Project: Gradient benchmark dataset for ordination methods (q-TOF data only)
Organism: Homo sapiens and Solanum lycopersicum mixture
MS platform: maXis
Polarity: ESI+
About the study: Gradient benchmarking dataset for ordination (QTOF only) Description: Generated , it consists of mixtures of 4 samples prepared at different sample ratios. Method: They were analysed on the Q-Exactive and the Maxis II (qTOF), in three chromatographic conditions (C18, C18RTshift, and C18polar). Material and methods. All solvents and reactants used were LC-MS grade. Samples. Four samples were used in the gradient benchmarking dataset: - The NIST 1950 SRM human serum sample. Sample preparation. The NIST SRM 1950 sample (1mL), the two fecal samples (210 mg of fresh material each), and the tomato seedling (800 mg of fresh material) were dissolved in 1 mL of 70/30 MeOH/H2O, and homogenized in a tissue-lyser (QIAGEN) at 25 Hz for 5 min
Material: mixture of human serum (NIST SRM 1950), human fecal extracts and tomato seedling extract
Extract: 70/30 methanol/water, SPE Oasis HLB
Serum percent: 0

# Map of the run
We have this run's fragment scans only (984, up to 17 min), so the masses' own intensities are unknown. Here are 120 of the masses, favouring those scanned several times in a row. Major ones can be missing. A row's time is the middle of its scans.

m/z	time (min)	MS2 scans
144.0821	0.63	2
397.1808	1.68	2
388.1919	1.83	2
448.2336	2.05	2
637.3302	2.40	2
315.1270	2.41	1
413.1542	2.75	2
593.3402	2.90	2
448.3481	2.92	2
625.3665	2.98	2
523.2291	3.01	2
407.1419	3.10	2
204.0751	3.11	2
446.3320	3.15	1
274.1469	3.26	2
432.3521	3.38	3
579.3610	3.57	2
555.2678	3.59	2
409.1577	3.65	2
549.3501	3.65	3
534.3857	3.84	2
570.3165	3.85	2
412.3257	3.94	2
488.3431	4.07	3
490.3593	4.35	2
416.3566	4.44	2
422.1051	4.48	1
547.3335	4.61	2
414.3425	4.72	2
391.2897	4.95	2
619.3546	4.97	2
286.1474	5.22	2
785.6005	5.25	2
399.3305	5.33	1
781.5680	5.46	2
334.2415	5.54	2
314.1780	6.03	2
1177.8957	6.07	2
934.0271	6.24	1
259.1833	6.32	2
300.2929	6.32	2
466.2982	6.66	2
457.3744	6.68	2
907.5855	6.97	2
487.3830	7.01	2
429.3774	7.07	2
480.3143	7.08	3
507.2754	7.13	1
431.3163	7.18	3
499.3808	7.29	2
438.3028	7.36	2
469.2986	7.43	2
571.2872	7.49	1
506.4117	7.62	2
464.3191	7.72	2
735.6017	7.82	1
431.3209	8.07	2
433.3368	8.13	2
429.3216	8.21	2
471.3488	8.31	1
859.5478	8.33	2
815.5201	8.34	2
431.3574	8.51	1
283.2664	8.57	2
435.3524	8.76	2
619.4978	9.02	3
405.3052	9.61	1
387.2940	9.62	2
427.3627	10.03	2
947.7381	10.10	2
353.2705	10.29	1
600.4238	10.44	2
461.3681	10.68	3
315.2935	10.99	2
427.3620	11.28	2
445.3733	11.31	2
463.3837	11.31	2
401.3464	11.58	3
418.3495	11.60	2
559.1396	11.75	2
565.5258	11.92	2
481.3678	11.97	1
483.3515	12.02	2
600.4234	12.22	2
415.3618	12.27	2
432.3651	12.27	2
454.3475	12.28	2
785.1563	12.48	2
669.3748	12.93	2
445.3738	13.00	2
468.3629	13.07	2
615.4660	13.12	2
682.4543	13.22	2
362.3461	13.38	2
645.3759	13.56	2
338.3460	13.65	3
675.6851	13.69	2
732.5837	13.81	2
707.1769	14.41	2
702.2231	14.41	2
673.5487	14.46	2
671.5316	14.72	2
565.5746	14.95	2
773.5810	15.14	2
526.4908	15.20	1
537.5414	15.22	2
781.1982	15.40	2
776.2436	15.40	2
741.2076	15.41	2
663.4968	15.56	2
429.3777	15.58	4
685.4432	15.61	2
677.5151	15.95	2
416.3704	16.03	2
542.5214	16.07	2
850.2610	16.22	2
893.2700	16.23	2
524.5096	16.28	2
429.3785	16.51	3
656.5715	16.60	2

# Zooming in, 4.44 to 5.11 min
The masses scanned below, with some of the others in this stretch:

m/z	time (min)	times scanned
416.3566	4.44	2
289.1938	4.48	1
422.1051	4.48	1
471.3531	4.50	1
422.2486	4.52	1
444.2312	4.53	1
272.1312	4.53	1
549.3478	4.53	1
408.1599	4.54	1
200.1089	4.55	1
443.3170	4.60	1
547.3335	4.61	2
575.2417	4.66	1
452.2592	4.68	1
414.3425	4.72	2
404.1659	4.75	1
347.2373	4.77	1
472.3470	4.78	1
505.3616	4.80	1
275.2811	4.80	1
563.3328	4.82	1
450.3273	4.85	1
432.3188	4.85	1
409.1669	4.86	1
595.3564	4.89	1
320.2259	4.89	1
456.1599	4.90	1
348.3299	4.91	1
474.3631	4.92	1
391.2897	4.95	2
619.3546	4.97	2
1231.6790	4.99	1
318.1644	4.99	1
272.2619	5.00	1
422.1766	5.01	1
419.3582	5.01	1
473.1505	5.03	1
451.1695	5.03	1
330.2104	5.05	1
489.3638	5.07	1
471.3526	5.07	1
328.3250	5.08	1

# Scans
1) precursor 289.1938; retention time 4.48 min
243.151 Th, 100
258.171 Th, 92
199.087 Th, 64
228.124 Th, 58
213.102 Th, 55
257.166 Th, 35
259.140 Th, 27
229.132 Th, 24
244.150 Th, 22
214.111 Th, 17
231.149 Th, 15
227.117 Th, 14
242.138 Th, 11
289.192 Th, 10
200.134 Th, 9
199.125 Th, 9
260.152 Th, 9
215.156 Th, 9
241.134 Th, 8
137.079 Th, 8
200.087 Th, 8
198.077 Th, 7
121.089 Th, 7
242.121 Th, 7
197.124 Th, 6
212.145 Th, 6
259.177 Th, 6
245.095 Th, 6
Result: Tentative composition C17H25N2O2+. This scan alone may not settle the call. Confidence 0.65.
Fragment ions: m/z 199.125 C13H15N2+ (C4H10O2 lost) | m/z 212.145 C15H18N+ (C2H7NO2 lost) | m/z 215.156 C14H19N2+ (C3H6O2 lost) | m/z 227.117 C14H15N2O+ | m/z 229.132 C14H17N2O+ (C3H8O lost) | m/z 231.149 C14H19N2O+ (C3H6O lost) | m/z 241.134 C15H17N2O+ | m/z 243.151 C15H19N2O+ (C2H6O lost) | m/z 257.166 C16H21N2O+ (CH4O lost) | m/z 289.192 C17H25N2O2+ (precursor)

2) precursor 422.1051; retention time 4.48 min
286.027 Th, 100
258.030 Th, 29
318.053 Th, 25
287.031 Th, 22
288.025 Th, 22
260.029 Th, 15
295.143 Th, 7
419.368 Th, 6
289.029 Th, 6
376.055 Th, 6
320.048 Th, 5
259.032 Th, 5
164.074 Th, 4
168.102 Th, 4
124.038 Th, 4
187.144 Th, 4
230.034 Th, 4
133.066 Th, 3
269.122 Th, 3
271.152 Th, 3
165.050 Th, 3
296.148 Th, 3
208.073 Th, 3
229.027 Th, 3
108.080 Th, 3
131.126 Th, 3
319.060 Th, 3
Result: Likely O-Des[2-aminoethyl]-O-carboxymethyl dehydroamlodipine, CCOC(=O)c1c(COCC(=O)O)nc(C)c(C(=O)OC)c1-c1ccccc1Cl (C20H20ClNO7, [M+H]+). Confidence 0.87. Likely class: Benzene and substituted derivatives.
Fragment ions: m/z 124.038 C6H6NO2+ | m/z 168.102 C9H14NO2+ | m/z 258.030 C14H9ClNO2+ (C6H12O5 lost) | m/z 286.027 C15H9ClNO3+ (C5H12O4 lost) | m/z 288.025 C11H11ClNO6+ (C9H10O lost) | m/z 318.053 C16H13ClNO4+ (C4H8O3 lost) | m/z 320.048 C19H11ClNO2+ | m/z 376.055 C18H15ClNO6+ (C2H6O lost)
Ranked candidates for C20H20ClNO7 [M+H]+: O-Des[2-aminoethyl]-O-carboxymethyl dehydroamlodipine, CCOC(=O)c1c(COCC(=O)O)nc(C)c(C(=O)OC)c1-c1ccccc1Cl, p=0.87 | not listed, p=0.13

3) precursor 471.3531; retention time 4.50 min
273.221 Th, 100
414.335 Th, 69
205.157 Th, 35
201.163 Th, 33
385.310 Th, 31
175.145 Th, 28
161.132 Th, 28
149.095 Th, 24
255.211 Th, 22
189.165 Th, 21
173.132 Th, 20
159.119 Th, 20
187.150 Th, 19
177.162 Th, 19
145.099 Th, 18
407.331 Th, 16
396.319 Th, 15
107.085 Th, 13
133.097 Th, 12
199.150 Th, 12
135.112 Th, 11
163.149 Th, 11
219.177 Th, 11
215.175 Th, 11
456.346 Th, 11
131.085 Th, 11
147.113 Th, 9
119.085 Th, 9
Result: C30H47O4+; most likely C30H46O4 as [M+H]+. No structure assigned. Confidence 0.82. Likely class: Prenol lipids.
Fragment ions: m/z 107.085 C8H11+ | m/z 119.085 C9H11+ | m/z 131.085 C10H11+ | m/z 145.099 C11H13+ | m/z 149.095 C10H13O+ | m/z 161.132 C12H17+ | m/z 163.149 C12H19+ | m/z 173.132 C13H17+ | m/z 177.162 C13H21+ | m/z 187.150 C14H19+ | m/z 189.165 C14H21+ | m/z 201.163 C15H21+ | m/z 205.157 C14H21O+ | m/z 255.211 C19H27+ | m/z 273.221 C19H29O+ (C11H18O3 lost) | m/z 385.310 C26H41O2+ (C4H6O2 lost) | m/z 407.331 C29H43O+ (CH2O2 + H2O lost)
Ranked candidates: Gypsogenin, CC1(C)CCC2(C(=O)O)CCC3(C)C(=CCC4C5(C)CCC(O)C(C)(C=O)C5CCC43C)C2C1 as [M+H]+, p=0.12 | Lantic acid, CC1CCC2(C(=O)O)CCC3(C)C(=CCC4C56CCC(O)(OC5)C(C)(C)C6CCC43C)C2C1C as [M+H]+, p=0.11 | euscaphic acid, CC1CCC2(C(=O)O)CCC3(C)C(=CCC4C5(C)CC(O)C(O)C(C)(C)C5CCC43C)C2C1(C)O as [M+H-H2O]+, p=0.08 | Lantanolic acid, CC1(C)CCC2(C(=O)O)CCC3(C)C(=CCC4C56CCC(O)(OC5)C(C)(C)C6CCC43C)C2C1 as [M+H]+, p=0.05 | not listed, p=0.64

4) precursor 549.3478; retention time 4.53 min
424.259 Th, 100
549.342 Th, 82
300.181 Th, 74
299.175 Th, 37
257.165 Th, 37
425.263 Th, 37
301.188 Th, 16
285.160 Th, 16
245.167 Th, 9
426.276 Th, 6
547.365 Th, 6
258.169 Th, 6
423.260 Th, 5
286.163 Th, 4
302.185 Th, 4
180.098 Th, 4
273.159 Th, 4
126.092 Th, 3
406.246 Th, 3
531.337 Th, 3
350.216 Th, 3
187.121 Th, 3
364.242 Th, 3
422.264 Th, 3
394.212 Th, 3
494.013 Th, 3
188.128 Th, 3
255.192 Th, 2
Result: Tentative composition C32H45N4O4+. Confidence 0.62.
Fragment ions: m/z 245.167 C15H21N2O+ | m/z 257.165 C16H21N2O+ | m/z 423.260 C26H35N2O3+ (C6H10N2O lost) | m/z 549.342 C32H45N4O4+ (precursor)

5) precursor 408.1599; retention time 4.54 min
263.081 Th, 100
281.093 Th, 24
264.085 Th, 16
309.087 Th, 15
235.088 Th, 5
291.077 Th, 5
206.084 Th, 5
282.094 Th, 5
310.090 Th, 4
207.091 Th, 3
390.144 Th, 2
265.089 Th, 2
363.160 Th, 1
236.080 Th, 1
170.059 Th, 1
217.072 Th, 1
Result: Tentative composition C22H22N3O5+. This scan alone may not settle the call. Confidence 0.64.
Fragment ions: m/z 235.088 C15H11N2O+ (C7H11NO4 lost) | m/z 263.081 C16H11N2O2+ (C6H11NO3 lost) | m/z 291.077 C17H11N2O3+ (C5H11NO2 lost) | m/z 309.087 C17H13N2O4+ (C5H9NO lost)
Ranked candidates for C22H21N3O5 [M+H]+: CC(C)C(NC(=O)c1cc2c([nH]c3ccccc32)c(-c2ccc(CO)o2)n1)C(=O)O (in silico), p=0.11 | not listed, p=0.89

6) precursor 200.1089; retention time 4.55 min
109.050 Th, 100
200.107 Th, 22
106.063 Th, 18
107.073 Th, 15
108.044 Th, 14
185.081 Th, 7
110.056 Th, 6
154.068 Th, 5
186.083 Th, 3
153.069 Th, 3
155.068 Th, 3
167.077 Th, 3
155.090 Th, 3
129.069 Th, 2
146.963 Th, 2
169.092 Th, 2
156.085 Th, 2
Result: Tentatively 3-(4-methylanilino)phenol, Cc1ccc(Nc2cccc(O)c2)cc1 or a related isomer (C13H13NO, [M+H]+). Confidence 0.51. Likely class: Benzene and substituted derivatives.
Fragment ions: m/z 106.063 C7H8N+ (C6H6O lost) | m/z 108.044 C6H6NO+ (C7H8 lost) | m/z 200.107 C13H14NO+ (precursor)

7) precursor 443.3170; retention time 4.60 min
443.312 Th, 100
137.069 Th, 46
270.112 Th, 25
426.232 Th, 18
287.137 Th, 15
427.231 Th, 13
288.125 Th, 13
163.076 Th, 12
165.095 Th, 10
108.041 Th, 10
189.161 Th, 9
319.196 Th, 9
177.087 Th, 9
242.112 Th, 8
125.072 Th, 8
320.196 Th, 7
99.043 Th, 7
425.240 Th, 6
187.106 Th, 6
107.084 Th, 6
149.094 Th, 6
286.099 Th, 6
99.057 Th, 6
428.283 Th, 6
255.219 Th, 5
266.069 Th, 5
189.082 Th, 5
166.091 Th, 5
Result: Tentative composition C26H44NaO4+. This ion alone may not settle the call. Some main peaks are unassigned, so the spectrum may be mixed.

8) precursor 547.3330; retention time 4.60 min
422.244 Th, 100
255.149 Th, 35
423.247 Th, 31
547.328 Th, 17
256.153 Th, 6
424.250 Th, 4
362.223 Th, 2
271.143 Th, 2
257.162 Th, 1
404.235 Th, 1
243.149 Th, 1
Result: C32H43N4O4+; most likely C32H42N4O4 as [M+H]+. No structure assigned. Confidence 0.80. Likely class: Tetrapyrroles and derivatives.
Fragment ions: m/z 255.149 C16H19N2O+ | m/z 547.328 C32H43N4O4+ (precursor)

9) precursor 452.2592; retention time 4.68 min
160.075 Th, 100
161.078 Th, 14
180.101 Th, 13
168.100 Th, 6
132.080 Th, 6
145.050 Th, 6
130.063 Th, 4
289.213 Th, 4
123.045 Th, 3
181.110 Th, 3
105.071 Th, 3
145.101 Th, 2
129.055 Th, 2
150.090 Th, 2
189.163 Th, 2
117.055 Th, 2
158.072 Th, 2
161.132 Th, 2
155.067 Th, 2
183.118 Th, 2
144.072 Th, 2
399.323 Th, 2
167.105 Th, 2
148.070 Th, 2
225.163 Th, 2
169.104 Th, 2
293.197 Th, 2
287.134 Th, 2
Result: Tentative composition C26H34N3O4+. This scan alone may not settle the call. Confidence 0.60.
Fragment ions: m/z 132.080 C9H10N+ | m/z 145.050 C6H9O4+ | m/z 160.075 C10H10NO+ | m/z 168.100 C9H14NO2+ | m/z 180.101 C10H14NO2+

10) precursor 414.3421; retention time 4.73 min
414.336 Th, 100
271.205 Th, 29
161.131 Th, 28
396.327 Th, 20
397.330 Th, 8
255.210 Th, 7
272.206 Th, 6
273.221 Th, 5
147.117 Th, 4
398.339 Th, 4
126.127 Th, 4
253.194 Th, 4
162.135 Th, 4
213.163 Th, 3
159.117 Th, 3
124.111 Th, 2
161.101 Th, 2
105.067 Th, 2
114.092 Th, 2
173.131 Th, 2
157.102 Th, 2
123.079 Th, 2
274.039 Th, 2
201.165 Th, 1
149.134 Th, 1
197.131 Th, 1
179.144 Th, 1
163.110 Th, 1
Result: [M+H]+ of C27H43NO2; best candidate, uncertain: Solasodine, CC1CCC2(NC1)OC1CC3C4CC=C5CC(O)CCC5(C)C4CCC3(C)C1C2C. Confidence 0.59. Likely class: Steroids and steroid derivatives.
Fragment ions: m/z 114.092 C6H12NO+ | m/z 123.079 C8H11O+ | m/z 124.111 C8H14N+ | m/z 126.127 C8H16N+ | m/z 147.117 C11H15+ | m/z 149.134 C11H17+ | m/z 157.102 C12H13+ | m/z 159.117 C12H15+ | m/z 161.131 C12H17+ | m/z 173.131 C13H17+ | m/z 201.165 C15H21+ | m/z 213.163 C16H21+ | m/z 253.194 C19H25+ (C8H19NO2 lost) | m/z 255.210 C19H27+ (C8H17NO2 lost) | m/z 271.205 C19H27O+ (C8H17NO lost) | m/z 273.221 C19H29O+ (C8H15NO lost) | m/z 396.327 C27H42NO+ (H2O lost) | m/z 414.336 C27H44NO2+ (precursor)
Ranked candidates for C27H43NO2 [M+H]+: Solasodine, CC1CCC2(NC1)OC1CC3C4CC=C5CC(O)CCC5(C)C4CCC3(C)C1C2C, p=0.59 | CC1CCC2(NC1)OC1CC3C4CCC5CCC=C(O)C5(C)C4CCC3(C)C1C2C, p=0.06 | not listed, p=0.35

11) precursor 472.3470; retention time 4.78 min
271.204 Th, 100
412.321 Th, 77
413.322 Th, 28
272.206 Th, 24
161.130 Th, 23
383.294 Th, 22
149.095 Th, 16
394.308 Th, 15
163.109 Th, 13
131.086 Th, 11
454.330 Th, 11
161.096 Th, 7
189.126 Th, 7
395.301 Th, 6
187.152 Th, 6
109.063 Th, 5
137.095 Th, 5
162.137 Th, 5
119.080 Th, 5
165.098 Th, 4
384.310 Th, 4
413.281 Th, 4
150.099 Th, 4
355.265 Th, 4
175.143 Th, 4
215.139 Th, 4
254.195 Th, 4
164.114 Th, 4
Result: Tentative composition C29H46NO4+. This scan alone may not settle the call. Confidence 0.80.
Fragment ions: m/z 109.063 C7H9O+ | m/z 131.086 C10H11+ | m/z 137.095 C9H13O+ | m/z 149.095 C10H13O+ | m/z 161.096 C11H13O+ | m/z 189.126 C13H17O+ | m/z 271.204 C19H27O+ | m/z 355.265 C24H35O2+ (C5H11NO2 lost) | m/z 383.294 C26H39O2+ (C3H7NO2 lost) | m/z 384.310 C22H42NO4+ (C7H4 lost) | m/z 394.308 C27H40NO+ (C2H6O3 lost) | m/z 412.321 C27H42NO2+ (C2H4O2 lost) | m/z 454.330 C29H44NO3+ (H2O lost)

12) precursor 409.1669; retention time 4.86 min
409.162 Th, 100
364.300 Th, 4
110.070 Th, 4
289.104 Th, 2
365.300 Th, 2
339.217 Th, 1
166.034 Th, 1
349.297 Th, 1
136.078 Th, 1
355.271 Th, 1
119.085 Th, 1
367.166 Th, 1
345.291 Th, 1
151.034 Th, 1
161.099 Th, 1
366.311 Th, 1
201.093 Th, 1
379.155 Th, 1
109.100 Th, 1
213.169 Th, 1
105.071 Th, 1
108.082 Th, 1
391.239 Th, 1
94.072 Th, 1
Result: Tentative composition C22H26NaO6+. This scan alone may not settle the call.

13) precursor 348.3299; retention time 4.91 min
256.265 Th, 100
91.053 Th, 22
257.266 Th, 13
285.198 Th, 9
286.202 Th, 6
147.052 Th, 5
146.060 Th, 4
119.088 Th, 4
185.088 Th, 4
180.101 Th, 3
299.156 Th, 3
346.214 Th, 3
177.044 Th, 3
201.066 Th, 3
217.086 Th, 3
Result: Tentative composition C23H42NO+. This scan alone may not settle the call. Confidence 0.78.
Fragment ions: m/z 91.053 C7H7+ | m/z 256.265 C16H34NO+ (C7H8 lost)

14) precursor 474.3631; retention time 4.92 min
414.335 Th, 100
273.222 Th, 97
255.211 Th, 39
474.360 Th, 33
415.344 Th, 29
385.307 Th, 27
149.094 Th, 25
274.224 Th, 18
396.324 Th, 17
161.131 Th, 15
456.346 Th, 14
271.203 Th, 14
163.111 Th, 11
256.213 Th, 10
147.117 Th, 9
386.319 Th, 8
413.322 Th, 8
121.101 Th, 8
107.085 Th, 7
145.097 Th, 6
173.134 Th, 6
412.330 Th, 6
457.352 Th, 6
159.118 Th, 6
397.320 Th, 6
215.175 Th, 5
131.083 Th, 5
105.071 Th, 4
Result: Tentative composition C29H48NO4+. Confidence 0.85. Likely class: Steroids and steroid derivatives. This scan alone may not settle the call.
Fragment ions: m/z 105.071 C8H9+ | m/z 107.085 C8H11+ | m/z 121.101 C9H13+ | m/z 147.117 C11H15+ | m/z 159.118 C12H15+ | m/z 161.131 C12H17+ | m/z 163.111 C11H15O+ | m/z 173.134 C13H17+ | m/z 255.211 C19H27+ | m/z 271.203 C19H27O+ | m/z 273.222 C19H29O+ | m/z 385.307 C26H41O2+ (C3H7NO2 lost) | m/z 396.324 C27H42NO+ (C2H6O3 lost) | m/z 414.335 C27H44NO2+ (C2H4O2 lost) | m/z 456.346 C29H46NO3+ (H2O lost) | m/z 474.360 C29H48NO4+ (precursor)

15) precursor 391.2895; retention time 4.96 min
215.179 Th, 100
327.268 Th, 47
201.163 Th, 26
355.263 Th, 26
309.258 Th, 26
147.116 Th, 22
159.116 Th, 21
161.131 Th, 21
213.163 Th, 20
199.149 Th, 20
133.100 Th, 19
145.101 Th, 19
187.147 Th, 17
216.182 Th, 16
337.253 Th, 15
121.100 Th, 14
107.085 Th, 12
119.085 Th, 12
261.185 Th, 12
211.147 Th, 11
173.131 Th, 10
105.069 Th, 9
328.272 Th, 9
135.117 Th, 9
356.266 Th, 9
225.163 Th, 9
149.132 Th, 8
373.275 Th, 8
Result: C24H39O4+; most likely C24H38O4 as [M+H]+. No structure assigned. Confidence 0.84. Likely class: Steroids and steroid derivatives.
Fragment ions: m/z 105.069 C8H9+ | m/z 107.085 C8H11+ | m/z 119.085 C9H11+ | m/z 121.100 C9H13+ | m/z 133.100 C10H13+ | m/z 135.117 C10H15+ | m/z 145.101 C11H13+ | m/z 147.116 C11H15+ | m/z 149.132 C11H17+ | m/z 159.116 C12H15+ | m/z 161.131 C12H17+ | m/z 173.131 C13H17+ | m/z 187.147 C14H19+ | m/z 199.149 C15H19+ (C9H20O4 lost) | m/z 201.163 C15H21+ (C9H18O4 lost) | m/z 211.147 C16H19+ | m/z 213.163 C16H21+ (C8H18O4 lost) | m/z 215.179 C16H23+ (C8H16O4 lost) | m/z 261.185 C17H25O2+ (C7H14O2 lost) | m/z 309.258 C23H33+ | m/z 327.268 C23H35O+ (CH2O2 + H2O lost) | m/z 337.253 C24H33O+ (3 H2O lost) | m/z 355.263 C24H35O2+ (2 H2O lost) | m/z 373.275 C24H37O3+ (H2O lost)

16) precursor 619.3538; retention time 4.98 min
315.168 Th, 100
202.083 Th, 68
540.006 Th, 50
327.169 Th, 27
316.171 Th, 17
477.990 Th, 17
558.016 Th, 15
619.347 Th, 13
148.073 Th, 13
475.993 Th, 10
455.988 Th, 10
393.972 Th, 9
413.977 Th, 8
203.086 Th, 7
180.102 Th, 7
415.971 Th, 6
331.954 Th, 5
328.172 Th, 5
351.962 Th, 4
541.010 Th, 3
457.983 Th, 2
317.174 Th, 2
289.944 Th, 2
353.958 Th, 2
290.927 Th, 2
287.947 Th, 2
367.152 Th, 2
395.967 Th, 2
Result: Tentative composition C33H48N4NaO6+. This scan alone may not settle the call. Confidence 0.62.
Fragment ions: m/z 180.102 C10H14NO2+ | m/z 619.347 C33H48N4NaO6+ (precursor)
Ranked candidates for C33H48N4O6 [M+Na]+: Stercobilinogen, CCC1C(=O)NC(Cc2[nH]c(Cc3[nH]c(CC4NC(=O)C(C)C4CC)c(C)c3CCC(=O)O)c(CCC(=O)O)c2C)C1C, p=0.37 | not listed, p=0.63

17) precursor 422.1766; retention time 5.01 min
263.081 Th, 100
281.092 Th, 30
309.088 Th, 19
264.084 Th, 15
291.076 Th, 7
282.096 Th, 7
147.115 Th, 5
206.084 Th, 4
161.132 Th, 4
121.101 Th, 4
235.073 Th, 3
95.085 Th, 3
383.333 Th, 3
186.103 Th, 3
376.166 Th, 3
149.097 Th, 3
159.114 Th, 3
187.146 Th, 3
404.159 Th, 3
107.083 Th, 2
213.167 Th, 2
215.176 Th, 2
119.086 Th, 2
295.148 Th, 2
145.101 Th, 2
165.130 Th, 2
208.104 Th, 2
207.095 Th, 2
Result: C23H24N3O5+; most likely C23H23N3O5 as [M+H]+. No structure assigned. Confidence 0.87.
Fragment ions: m/z 147.115 C11H15+ | m/z 263.081 C16H11N2O2+ (C7H13NO3 lost) | m/z 281.092 C16H13N2O3+ (C7H11NO2 lost) | m/z 291.076 C17H11N2O3+ (C6H13NO2 lost)
Ranked candidates for C23H23N3O5 [M+H]+: CC(C)CC(NC(=O)c1cc2c([nH]c3ccccc32)c(-c2ccc(CO)o2)n1)C(=O)O (in silico), p=0.11 | CCC(C)C(NC(=O)c1cc2c([nH]c3ccccc32)c(-c2ccc(CO)o2)n1)C(=O)O (in silico), p=0.08 | not listed, p=0.81

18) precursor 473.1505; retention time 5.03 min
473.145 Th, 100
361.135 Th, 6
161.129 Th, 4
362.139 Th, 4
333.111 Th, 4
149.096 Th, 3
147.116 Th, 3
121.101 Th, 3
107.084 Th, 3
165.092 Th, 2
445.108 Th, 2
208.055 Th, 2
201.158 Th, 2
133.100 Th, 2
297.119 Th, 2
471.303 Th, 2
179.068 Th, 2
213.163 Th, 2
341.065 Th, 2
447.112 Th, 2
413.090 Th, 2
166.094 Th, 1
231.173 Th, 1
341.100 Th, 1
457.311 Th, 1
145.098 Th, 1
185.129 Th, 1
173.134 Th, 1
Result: [M+Na]+ of C22H27ClN2O6; best candidate, uncertain: N-acetylamlodipine, CCOC(=O)C1=C(COCCNC(C)=O)NC(C)=C(C(=O)OC)C1c1ccccc1Cl. This ion alone may not settle the call. Confidence 0.63.
Fragment ions: m/z 121.101 C9H13+ | m/z 147.116 C11H15+ | m/z 149.096 C10H13O+ | m/z 165.092 C10H13O2+ | m/z 173.134 C13H17+ | m/z 201.158 C10H21N2O2+ | m/z 208.055 C8H11NNaO4+ | m/z 341.065 C16H15ClN2NaO3+ (C6H12O3 lost) | m/z 413.090 C19H19ClN2NaO5+ (C3H8O lost) | m/z 445.108 C20H23ClN2NaO6+ (C2H4 lost) | m/z 473.145 C22H27ClN2NaO6+ (precursor)

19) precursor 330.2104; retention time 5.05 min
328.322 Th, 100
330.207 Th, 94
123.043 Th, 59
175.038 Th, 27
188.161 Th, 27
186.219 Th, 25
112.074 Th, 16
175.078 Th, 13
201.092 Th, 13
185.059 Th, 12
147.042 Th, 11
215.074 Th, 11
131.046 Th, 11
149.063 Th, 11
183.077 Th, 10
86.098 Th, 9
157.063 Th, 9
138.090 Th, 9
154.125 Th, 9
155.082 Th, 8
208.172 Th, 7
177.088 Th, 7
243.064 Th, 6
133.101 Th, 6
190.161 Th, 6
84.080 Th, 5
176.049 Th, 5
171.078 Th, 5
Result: Tentative composition C20H28NO3+.

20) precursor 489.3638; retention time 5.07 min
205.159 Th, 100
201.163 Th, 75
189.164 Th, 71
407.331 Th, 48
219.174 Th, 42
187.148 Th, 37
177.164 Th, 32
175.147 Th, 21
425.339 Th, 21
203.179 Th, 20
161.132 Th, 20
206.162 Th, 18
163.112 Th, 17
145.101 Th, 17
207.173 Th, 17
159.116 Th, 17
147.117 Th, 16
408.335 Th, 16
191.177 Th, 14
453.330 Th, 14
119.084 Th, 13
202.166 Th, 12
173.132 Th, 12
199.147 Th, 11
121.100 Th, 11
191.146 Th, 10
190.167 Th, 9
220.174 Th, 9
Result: [M+H]+ of C30H48O5: euscaphic acid, CC1CCC2(C(=O)O)CCC3(C)C(=CCC4C5(C)CC(O)C(O)C(C)(C)C5CCC43C)C2C1(C)O, or an isomer much like it. Confidence 0.92. Likely class: Prenol lipids.
Fragment ions: m/z 119.084 C9H11+ | m/z 121.100 C9H13+ | m/z 145.101 C11H13+ | m/z 147.117 C11H15+ | m/z 159.116 C12H15+ | m/z 161.132 C12H17+ | m/z 163.112 C11H15O+ | m/z 173.132 C13H17+ | m/z 175.147 C13H19+ | m/z 177.164 C13H21+ | m/z 187.148 C14H19+ | m/z 189.164 C14H21+ | m/z 191.177 C14H23+ | m/z 199.147 C15H19+ | m/z 201.163 C15H21+ | m/z 203.179 C15H23+ | m/z 205.159 C14H21O+ | m/z 207.173 C14H23O+ | m/z 219.174 C15H23O+ | m/z 407.331 C29H43O+ | m/z 425.339 C29H45O2+ (CH2O2 + H2O lost)
Ranked candidates for C30H48O5 [M+H]+: euscaphic acid, CC1CCC2(C(=O)O)CCC3(C)C(=CCC4C5(C)CC(O)C(O)C(C)(C)C5CCC43C)C2C1(C)O, p=0.24 | arjunic acid, CC1(C)CCC2(C(=O)O)CCC3(C)C(=CCC4C5(C)CC(O)C(O)C(C)(C)C5CCC43C)C2C1O, p=0.07 | CC(C(=O)O)C1(O)CCC2C3=CCC4C5(C)CC(O)C(O)C(C)(C)C5CCC4(C)C3(C)CCC21C, p=0.04 | CC1(C)CCC2(C(=O)O)CCC3(C)C(=CCC4C5(C)CC(O)C(O)C(C)(C)C5CCC43C)C2(O)C1, p=0.04 | not listed, p=0.61

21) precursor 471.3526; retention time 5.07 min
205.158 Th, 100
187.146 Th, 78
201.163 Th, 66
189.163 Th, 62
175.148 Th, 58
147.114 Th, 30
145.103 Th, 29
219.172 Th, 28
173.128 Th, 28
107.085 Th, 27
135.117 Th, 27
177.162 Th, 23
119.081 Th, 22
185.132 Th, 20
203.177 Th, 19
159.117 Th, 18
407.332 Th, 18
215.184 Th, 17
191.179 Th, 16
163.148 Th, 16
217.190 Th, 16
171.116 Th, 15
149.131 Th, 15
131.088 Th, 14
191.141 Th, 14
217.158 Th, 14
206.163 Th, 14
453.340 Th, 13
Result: Elutes with scan 20, and together they fit one molecule, C30H48O5, as [M+H]+ there and [M+H-H2O]+ here. So this ion is probably C30H47O4+.
Fragment ions: m/z 107.085 C8H11+ | m/z 135.117 C10H15+ | m/z 145.103 C11H13+ | m/z 149.131 C11H17+ | m/z 159.117 C12H15+ | m/z 163.148 C12H19+ | m/z 171.116 C13H15+ | m/z 175.148 C13H19+ | m/z 177.162 C13H21+ | m/z 185.132 C14H17+ | m/z 187.146 C14H19+ | m/z 189.163 C14H21+ | m/z 191.141 C13H19O+ | m/z 191.179 C14H23+ | m/z 201.163 C15H21+ | m/z 203.177 C15H23+ | m/z 205.158 C14H21O+ | m/z 217.158 C15H21O+ | m/z 219.172 C15H23O+ | m/z 407.332 C29H43O+ (CH2O2 + H2O lost) | m/z 453.340 C30H45O3+ (H2O lost)

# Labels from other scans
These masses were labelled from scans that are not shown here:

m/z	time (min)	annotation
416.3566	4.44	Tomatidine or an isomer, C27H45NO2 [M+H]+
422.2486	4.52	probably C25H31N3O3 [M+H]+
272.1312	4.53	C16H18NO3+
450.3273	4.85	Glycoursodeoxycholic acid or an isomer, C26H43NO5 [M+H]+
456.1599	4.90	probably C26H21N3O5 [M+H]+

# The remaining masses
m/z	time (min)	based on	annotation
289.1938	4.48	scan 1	tentatively C17H25N2O2+
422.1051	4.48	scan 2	likely O-Des[2-aminoethyl]-O-carboxymethyl dehydroamlodipine, C20H20ClNO7 [M+H]+
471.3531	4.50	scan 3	probably C30H46O4 [M+H]+
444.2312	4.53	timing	probably [M+Na]+ of the molecule that gives 422.2486 (C25H31N3O3)
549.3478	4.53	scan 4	tentatively C32H45N4O4+
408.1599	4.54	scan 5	tentatively C22H22N3O5+
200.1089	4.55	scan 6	tentatively 3-(4-methylanilino)phenol or an isomer, C13H13NO [M+H]+
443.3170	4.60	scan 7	tentatively C26H44NaO4+ (the spectrum may be mixed)
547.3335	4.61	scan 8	probably C32H42N4O4 [M+H]+
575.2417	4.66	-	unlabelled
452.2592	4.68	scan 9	tentatively C26H34N3O4+
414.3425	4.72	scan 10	tentatively Solasodine, C27H43NO2 [M+H]+
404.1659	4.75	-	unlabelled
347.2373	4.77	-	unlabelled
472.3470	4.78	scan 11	tentatively C29H46NO4+
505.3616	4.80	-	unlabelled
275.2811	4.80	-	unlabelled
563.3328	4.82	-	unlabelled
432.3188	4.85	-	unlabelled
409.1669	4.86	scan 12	tentatively C22H26NaO6+
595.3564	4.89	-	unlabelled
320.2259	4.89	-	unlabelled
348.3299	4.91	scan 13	tentatively C23H42NO+
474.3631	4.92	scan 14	tentatively C29H48NO4+
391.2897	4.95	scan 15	probably C24H38O4 [M+H]+
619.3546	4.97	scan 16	tentatively C33H48N4NaO6+
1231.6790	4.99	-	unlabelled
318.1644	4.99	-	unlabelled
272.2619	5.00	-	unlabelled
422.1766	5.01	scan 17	probably C23H23N3O5 [M+H]+
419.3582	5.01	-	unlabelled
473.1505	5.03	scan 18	tentatively N-acetylamlodipine, C22H27ClN2O6 [M+Na]+
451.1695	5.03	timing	probably [M+H]+ of the molecule that gives 473.1505 (tentatively N-acetylamlodipine)
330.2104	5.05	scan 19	tentatively C20H28NO3+
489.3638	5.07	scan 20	euscaphic acid or an isomer, C30H48O5 [M+H]+
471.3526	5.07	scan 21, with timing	probably [M+H-H2O]+ of the molecule that gives 489.3638 (euscaphic acid or an isomer)
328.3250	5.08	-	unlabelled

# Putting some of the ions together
- At 4.52 min, 2 masses probably come from one molecule, C25H31N3O3: 422.2486 [M+H]+ and 444.2312 [M+Na]+.
- At 5.03 min, 2 masses probably come from one molecule, tentatively N-acetylamlodipine (C22H27ClN2O6): 473.1505 [M+Na]+ and 451.1695 [M+H]+.
- At 5.07 min, 2 masses probably come from one molecule, euscaphic acid or an isomer (C30H48O5): 489.3638 [M+H]+ and 471.3526 [M+H-H2O]+.